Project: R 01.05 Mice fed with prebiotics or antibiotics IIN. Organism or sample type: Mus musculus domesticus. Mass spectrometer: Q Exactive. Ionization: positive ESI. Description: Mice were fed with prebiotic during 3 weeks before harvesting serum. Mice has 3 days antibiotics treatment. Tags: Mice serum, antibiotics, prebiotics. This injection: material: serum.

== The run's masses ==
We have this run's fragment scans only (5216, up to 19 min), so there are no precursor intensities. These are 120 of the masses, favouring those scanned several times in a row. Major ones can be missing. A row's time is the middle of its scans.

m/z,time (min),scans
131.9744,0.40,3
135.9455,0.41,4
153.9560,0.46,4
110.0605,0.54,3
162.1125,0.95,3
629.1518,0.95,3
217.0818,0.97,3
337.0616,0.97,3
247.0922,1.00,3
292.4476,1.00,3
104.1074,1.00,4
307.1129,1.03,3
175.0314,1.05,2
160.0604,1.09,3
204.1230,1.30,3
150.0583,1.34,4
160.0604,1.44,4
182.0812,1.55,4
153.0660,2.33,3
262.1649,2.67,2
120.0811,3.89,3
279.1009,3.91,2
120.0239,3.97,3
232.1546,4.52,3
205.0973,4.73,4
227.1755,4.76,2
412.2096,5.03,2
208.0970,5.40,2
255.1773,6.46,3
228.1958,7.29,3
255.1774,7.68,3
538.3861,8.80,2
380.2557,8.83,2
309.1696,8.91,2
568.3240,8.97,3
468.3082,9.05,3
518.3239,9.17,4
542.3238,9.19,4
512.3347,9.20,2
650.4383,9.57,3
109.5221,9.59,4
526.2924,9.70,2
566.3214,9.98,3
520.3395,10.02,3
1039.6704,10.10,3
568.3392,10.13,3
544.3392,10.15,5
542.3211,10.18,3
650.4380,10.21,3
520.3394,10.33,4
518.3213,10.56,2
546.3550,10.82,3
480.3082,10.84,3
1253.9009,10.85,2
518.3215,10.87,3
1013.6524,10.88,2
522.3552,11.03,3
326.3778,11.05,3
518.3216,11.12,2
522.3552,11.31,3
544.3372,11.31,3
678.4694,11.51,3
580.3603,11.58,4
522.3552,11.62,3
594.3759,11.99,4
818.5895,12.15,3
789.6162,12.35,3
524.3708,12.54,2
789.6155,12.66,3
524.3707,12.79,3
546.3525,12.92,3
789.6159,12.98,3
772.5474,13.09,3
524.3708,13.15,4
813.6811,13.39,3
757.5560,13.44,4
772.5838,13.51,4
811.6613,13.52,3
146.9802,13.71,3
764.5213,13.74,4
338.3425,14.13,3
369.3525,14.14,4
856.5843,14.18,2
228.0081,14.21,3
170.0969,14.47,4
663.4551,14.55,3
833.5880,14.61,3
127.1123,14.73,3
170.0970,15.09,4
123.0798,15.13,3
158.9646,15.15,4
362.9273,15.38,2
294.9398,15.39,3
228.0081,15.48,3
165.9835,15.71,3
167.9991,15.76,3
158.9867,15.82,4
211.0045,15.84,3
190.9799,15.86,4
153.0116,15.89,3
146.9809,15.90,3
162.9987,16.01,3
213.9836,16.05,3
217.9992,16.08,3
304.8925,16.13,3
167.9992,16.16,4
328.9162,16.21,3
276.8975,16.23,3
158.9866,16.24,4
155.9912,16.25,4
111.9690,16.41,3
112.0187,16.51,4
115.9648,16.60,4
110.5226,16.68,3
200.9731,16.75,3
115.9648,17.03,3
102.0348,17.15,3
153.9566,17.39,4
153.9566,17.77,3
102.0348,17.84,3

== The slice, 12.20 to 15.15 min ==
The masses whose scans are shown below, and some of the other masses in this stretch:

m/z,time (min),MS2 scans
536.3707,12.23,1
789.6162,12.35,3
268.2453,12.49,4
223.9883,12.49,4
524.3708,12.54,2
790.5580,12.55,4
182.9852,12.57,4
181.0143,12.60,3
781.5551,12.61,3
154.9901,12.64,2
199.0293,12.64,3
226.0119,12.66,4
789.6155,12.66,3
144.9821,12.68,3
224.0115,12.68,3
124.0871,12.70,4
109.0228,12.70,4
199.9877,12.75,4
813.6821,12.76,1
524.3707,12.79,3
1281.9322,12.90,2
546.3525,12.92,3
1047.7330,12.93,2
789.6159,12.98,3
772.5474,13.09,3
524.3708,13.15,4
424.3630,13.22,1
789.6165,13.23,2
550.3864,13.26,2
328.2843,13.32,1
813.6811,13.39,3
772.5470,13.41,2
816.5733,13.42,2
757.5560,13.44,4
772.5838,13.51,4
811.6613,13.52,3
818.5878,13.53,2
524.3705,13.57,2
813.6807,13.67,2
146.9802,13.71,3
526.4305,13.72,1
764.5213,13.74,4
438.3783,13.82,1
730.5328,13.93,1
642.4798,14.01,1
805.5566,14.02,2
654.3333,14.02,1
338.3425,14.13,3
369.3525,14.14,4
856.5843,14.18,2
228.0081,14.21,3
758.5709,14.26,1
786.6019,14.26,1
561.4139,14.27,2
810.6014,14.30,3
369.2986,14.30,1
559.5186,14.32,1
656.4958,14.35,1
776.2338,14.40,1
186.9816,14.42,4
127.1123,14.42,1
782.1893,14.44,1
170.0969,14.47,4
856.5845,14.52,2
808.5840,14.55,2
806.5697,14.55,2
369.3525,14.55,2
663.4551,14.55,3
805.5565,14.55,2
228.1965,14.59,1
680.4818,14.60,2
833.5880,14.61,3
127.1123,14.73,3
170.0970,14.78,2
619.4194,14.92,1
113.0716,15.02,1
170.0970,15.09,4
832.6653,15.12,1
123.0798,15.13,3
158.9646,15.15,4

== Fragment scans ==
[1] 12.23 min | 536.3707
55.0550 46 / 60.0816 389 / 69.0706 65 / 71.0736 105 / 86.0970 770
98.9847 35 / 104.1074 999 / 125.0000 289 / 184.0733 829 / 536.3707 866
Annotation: lysophosphatidylcholine; LPC 19:1; C27H54NO7P; [M+H]+.
Fragment ions:
- m/z 55.0550 C4H7+
- m/z 60.0816 C3H10N+
- m/z 69.0706 C5H9+
- m/z 86.0970 C5H12N+
- m/z 104.1074 C5H14NO+
- m/z 125.0000 C2H6O4P+
- m/z 184.0733 C5H15NO4P+
- m/z 536.3707 precursor

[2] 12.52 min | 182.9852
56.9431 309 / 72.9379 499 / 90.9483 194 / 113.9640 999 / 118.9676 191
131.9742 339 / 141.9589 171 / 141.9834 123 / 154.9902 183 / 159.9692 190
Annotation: Reads as inorganic or metal-containing ion.

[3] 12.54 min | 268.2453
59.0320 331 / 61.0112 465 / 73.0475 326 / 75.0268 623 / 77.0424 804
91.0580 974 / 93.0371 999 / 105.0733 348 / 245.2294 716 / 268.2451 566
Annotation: No formula scored well. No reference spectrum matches.

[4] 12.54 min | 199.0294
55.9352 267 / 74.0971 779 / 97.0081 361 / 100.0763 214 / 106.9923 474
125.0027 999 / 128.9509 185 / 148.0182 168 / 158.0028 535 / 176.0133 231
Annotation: No formula scored well. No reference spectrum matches.

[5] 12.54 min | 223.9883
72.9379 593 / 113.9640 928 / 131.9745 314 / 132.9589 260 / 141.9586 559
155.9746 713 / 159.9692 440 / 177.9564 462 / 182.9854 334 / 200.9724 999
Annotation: Reads as inorganic or metal-containing ion.

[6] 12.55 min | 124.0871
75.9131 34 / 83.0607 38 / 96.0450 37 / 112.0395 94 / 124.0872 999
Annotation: The ion is C6H10N3+. A better scan would help confirm this.

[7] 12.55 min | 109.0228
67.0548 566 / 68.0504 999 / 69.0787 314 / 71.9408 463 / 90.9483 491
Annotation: Reads as inorganic or metal-containing ion. A better scan would help confirm this.

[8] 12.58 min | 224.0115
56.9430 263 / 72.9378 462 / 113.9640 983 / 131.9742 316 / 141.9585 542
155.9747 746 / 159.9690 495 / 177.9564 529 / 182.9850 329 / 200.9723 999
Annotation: Reads as inorganic or metal-containing ion.

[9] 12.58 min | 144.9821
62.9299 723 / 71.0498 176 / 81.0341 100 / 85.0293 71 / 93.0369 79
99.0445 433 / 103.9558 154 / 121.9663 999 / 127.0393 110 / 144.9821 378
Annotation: Reads as inorganic or metal-containing ion. A better scan would help confirm this.

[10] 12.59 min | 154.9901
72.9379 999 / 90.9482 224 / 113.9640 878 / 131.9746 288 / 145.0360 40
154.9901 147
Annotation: Reads as inorganic or metal-containing ion.

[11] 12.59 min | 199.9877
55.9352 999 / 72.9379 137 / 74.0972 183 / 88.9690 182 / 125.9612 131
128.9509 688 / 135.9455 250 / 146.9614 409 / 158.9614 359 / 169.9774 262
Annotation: Reads as inorganic or metal-containing ion.

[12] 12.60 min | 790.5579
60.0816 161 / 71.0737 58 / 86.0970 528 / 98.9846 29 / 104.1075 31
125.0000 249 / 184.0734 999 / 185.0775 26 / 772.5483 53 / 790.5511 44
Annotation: Tentatively the lipid PC 34:2;O2 (C42H80NO10P, [M+H]+).
Fragment ions:
- m/z 60.0816 C3H10N+
- m/z 86.0970 C5H12N+
- m/z 125.0000 C2H6O4P+
- m/z 184.0734 C5H15NO4P+
- m/z 772.5483 C42H79NO9P+ loss of H2O

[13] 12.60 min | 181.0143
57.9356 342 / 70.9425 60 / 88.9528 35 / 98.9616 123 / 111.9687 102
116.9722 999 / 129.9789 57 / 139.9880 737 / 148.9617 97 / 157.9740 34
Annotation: Reads as inorganic or metal-containing ion.

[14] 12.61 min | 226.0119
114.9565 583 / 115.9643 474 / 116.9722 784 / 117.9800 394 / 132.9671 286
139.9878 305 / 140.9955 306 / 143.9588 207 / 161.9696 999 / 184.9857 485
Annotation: Reads as inorganic or metal-containing ion.

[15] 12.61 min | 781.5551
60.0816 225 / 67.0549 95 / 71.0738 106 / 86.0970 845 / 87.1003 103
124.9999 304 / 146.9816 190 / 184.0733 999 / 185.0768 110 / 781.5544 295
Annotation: By mass alone: 86.0970 C5H12N+, 67.0549 C5H7+, 60.0816 C3H10N+. No formula scored well. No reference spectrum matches.

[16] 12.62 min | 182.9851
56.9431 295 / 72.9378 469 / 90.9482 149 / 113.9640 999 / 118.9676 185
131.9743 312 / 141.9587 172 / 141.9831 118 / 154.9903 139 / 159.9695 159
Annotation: Reads as inorganic or metal-containing ion.

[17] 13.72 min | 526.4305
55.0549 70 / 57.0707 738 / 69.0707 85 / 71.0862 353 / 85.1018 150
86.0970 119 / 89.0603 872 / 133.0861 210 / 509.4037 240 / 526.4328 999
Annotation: Tentatively CCCCCCCCCCCCCOCCOCCOCCOCCOCCOCCOCCO or a related isomer (C27H56O8, [M+NH4]+). Class: Organooxygen compounds.
Fragment ions:
- m/z 55.0549 C4H7+
- m/z 57.0707 C4H9+
- m/z 69.0707 C5H9+
- m/z 71.0862 C5H11+
- m/z 85.1018 C6H13+
- m/z 526.4328 precursor

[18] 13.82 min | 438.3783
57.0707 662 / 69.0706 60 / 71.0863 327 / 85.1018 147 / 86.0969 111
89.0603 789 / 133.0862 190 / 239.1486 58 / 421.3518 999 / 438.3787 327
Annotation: Likely formula C23H48O6 ([M+NH4]+, ion C23H52NO6+).
Fragment ions:
- m/z 57.0707 C4H9+
- m/z 69.0706 C5H9+
- m/z 71.0863 C5H11+
- m/z 85.1018 C6H13+
- m/z 438.3787 precursor

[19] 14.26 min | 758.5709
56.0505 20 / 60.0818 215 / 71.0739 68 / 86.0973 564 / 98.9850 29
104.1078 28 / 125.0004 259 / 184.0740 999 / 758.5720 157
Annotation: Lipid: PC 34:2 (C42H80NO8P, [M+H]+).
Fragment ions:
- m/z 60.0818 C3H10N+
- m/z 86.0973 C5H12N+
- m/z 125.0004 C2H6O4P+
- m/z 184.0740 C5H15NO4P+
- m/z 758.5720 precursor

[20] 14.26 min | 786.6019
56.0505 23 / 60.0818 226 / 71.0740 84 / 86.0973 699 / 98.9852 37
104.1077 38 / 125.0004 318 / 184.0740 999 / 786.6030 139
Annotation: phosphatidylcholine; PC 36:2; C44H84NO8P; [M+H]+. Only the total of carbons and double bonds is known.
Fragment ions:
- m/z 60.0818 C3H10N+
- m/z 86.0973 C5H12N+
- m/z 125.0004 C2H6O4P+
- m/z 184.0740 C5H15NO4P+
- m/z 786.6030 precursor

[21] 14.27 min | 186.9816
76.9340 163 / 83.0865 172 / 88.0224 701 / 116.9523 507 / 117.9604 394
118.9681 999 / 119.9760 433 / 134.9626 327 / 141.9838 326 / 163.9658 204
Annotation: Reads as inorganic or metal-containing ion.

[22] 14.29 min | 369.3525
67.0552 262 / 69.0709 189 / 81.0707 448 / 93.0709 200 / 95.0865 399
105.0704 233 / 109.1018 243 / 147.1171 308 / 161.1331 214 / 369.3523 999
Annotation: The ion is C27H45+.
Fragment ions:
- m/z 67.0552 C5H7+
- m/z 69.0709 C5H9+
- m/z 81.0707 C6H9+
- m/z 93.0709 C7H9+
- m/z 95.0865 C7H11+
- m/z 105.0704 C8H9+
- m/z 109.1018 C8H13+
- m/z 147.1171 C11H15+
- m/z 161.1331 C12H17+
- m/z 369.3523 precursor

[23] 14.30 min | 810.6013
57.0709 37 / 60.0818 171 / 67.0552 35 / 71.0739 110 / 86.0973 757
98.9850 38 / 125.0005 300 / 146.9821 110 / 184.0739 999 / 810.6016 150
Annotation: Likely formula C46H84NO8P ([M+H]+, ion C46H85NO8P+).
Fragment ions:
- m/z 60.0818 C3H10N+
- m/z 86.0973 C5H12N+
- m/z 125.0005 C2H6O4P+
- m/z 184.0739 C5H15NO4P+
- m/z 810.6016 precursor

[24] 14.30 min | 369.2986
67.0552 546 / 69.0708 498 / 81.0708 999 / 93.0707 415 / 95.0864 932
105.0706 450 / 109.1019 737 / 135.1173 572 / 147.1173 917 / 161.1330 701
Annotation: The ion is C22H41O4+.
Fragment ions:
- m/z 67.0552 C5H7+
- m/z 69.0708 C5H9+
- m/z 81.0708 C6H9+
- m/z 93.0707 C7H9+
- m/z 95.0864 C7H11+
- m/z 105.0706 C8H9+
- m/z 109.1019 C8H13+
- m/z 135.1173 C10H15+
- m/z 147.1173 C11H15+
- m/z 161.1330 C12H17+

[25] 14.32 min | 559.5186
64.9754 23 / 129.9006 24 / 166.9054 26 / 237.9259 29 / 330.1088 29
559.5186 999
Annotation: Reads as inorganic or metal-containing ion.

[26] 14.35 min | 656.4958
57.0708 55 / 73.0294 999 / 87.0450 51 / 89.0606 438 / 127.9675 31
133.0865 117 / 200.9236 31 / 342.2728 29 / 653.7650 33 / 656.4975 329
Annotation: Likely formula C33H66O11 ([M+NH4]+, ion C33H70NO11+).
Candidates for C33H66O11 [M+NH4]+, with the chance of each:
- CCCCCCCCCCCCCOCCOCCOCCOCCOCCOCCOCCOCCOCCC(=O)OC 5%
- CCCCCCCCCCCCCOCCOCCOCCOCCOCCOCCOCCOCCOCCOC(C)=O 5%
- CCCCCCCCCCOCCOCCOCCOCCOCCOCCOCCOCCOCCC(=O)OC(C)(C)C 3%
- something else 87%
Fragment ions:
- m/z 57.0708 C4H9+
- m/z 73.0294 C3H5O2+
- m/z 87.0450 C4H7O2+
- m/z 89.0606 C4H9O2+
- m/z 133.0865 C6H13O3+
- m/z 656.4975 precursor

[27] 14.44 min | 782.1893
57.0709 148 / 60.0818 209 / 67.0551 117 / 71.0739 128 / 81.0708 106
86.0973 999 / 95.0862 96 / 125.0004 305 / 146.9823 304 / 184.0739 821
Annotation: By mass alone: 95.0862 C7H11+, 86.0973 C5H12N+, 81.0708 C6H9+, 67.0551 C5H7+. No formula scored well. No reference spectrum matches.

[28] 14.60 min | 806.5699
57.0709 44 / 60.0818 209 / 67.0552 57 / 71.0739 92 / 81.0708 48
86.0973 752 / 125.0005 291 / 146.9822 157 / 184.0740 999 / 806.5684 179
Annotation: Probably PC 38:6, C46H80NO8P, as [M+H]+.
Fragment ions:
- m/z 57.0709 C4H9+
- m/z 60.0818 C3H10N+
- m/z 67.0552 C5H7+
- m/z 81.0708 C6H9+
- m/z 86.0973 C5H12N+
- m/z 125.0005 C2H6O4P+
- m/z 184.0740 C5H15NO4P+
- m/z 806.5684 precursor

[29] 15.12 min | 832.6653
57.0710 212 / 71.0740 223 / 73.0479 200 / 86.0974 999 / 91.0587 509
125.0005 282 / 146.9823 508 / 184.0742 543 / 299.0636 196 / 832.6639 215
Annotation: By mass alone: 86.0974 C5H12N+. No formula scored well. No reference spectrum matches.

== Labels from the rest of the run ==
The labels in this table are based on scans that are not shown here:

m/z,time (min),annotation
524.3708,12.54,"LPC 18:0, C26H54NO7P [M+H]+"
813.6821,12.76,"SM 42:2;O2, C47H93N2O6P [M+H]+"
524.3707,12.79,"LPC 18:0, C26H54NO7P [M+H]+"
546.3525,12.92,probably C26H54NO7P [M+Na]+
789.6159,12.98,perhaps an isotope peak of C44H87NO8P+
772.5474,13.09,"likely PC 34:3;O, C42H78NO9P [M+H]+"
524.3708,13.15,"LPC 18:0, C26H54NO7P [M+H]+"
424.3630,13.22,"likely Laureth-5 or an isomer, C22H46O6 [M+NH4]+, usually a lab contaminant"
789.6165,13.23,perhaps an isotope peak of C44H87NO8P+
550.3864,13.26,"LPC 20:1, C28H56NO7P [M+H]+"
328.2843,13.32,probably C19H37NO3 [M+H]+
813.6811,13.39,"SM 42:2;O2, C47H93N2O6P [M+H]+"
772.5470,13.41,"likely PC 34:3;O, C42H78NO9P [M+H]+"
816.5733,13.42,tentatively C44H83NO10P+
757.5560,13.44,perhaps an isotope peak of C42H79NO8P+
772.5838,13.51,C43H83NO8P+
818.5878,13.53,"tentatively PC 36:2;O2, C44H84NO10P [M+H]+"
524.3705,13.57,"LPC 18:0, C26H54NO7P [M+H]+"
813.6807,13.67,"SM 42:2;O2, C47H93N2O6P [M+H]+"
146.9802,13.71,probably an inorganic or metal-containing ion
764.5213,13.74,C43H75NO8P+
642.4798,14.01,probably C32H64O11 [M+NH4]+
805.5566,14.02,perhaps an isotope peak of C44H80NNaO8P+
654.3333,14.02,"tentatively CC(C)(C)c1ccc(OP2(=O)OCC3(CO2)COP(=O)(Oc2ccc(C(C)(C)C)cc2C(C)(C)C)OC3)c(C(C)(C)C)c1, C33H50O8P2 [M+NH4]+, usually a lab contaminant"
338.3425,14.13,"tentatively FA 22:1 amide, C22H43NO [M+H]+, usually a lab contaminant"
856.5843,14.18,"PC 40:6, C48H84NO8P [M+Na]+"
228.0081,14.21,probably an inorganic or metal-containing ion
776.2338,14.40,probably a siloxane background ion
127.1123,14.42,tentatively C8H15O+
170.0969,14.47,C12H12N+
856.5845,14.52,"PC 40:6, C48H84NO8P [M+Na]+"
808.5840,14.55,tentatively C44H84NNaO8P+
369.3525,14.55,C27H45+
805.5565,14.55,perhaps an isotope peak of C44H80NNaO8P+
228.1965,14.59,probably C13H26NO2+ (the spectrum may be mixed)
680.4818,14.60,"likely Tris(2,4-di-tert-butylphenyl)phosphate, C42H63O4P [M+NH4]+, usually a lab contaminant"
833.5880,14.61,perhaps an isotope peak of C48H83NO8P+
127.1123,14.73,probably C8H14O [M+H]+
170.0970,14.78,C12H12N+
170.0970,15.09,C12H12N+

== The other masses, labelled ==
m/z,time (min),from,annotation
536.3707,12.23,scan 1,"LPC 19:1, C27H54NO7P [M+H]+"
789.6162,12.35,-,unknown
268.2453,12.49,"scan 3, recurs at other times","unknown (perhaps background, or a peak's tail)"
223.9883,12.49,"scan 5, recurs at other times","probably an inorganic or metal-containing ion (perhaps background, or a peak's tail)"
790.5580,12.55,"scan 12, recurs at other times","tentatively PC 34:2;O2, C42H80NO10P [M+H]+ (perhaps background, or a peak's tail)"
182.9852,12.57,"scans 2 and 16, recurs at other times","probably an inorganic or metal-containing ion (perhaps background, or a peak's tail)"
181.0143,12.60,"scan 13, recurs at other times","probably an inorganic or metal-containing ion (perhaps background, or a peak's tail)"
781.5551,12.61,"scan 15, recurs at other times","unknown (perhaps background, or a peak's tail)"
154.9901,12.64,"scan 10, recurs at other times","probably an inorganic or metal-containing ion (perhaps background, or a peak's tail)"
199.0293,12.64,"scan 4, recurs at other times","unknown (perhaps background, or a peak's tail)"
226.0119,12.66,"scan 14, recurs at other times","probably an inorganic or metal-containing ion (perhaps background, or a peak's tail)"
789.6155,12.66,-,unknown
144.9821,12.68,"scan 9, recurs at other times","probably an inorganic or metal-containing ion (perhaps background, or a peak's tail)"
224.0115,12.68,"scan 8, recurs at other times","probably an inorganic or metal-containing ion (perhaps background, or a peak's tail)"
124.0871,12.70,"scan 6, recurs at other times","probably C6H10N3+ (perhaps background, or a peak's tail)"
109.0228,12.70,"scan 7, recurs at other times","probably an inorganic or metal-containing ion (perhaps background, or a peak's tail)"
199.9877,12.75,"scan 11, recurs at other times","probably an inorganic or metal-containing ion (perhaps background, or a peak's tail)"
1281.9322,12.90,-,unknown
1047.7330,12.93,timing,probably [2M+H]+ of the molecule that gives 546.3525 (C26H54NO7P)
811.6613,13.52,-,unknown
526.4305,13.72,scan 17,"tentatively CCCCCCCCCCCCCOCCOCCOCCOCCOCCOCCOCCO or an isomer, C27H56O8 [M+NH4]+, usually a lab contaminant"
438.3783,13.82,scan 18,probably C23H48O6 [M+NH4]+
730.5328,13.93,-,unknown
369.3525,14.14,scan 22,C27H45+
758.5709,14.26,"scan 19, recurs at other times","PC 34:2, C42H80NO8P [M+H]+ (perhaps background, or a peak's tail)"
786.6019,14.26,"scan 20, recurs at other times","PC 36:2, C44H84NO8P [M+H]+ (perhaps background, or a peak's tail)"
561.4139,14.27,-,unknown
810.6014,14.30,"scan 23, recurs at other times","probably C46H84NO8P [M+H]+ (perhaps background, or a peak's tail)"
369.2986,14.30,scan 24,C22H41O4+
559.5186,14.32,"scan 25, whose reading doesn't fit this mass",unknown
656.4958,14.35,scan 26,probably C33H66O11 [M+NH4]+
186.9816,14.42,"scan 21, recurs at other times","probably an inorganic or metal-containing ion (perhaps background, or a peak's tail)"
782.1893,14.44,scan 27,unknown
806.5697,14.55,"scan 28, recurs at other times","likely PC 38:6, C46H80NO8P [M+H]+ (perhaps background, or a peak's tail)"
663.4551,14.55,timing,"probably [M+H]+ of the molecule that gives 680.4818 (likely Tris(2,4-di-tert-butylphenyl)phosphate), usually a lab contaminant"
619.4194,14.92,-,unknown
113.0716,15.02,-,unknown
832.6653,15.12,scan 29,unknown
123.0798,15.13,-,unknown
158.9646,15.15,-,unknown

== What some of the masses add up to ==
- At 12.92 min, 2 masses probably come from one molecule, C26H54NO7P: 546.3525 [M+Na]+ and 1047.7330 [2M+H]+.
- At 14.60 min, 2 masses probably come from one molecule, likely Tris(2,4-di-tert-butylphenyl)phosphate (C42H63O4P), usually a lab contaminant: 680.4818 [M+NH4]+ and 663.4551 [M+H]+.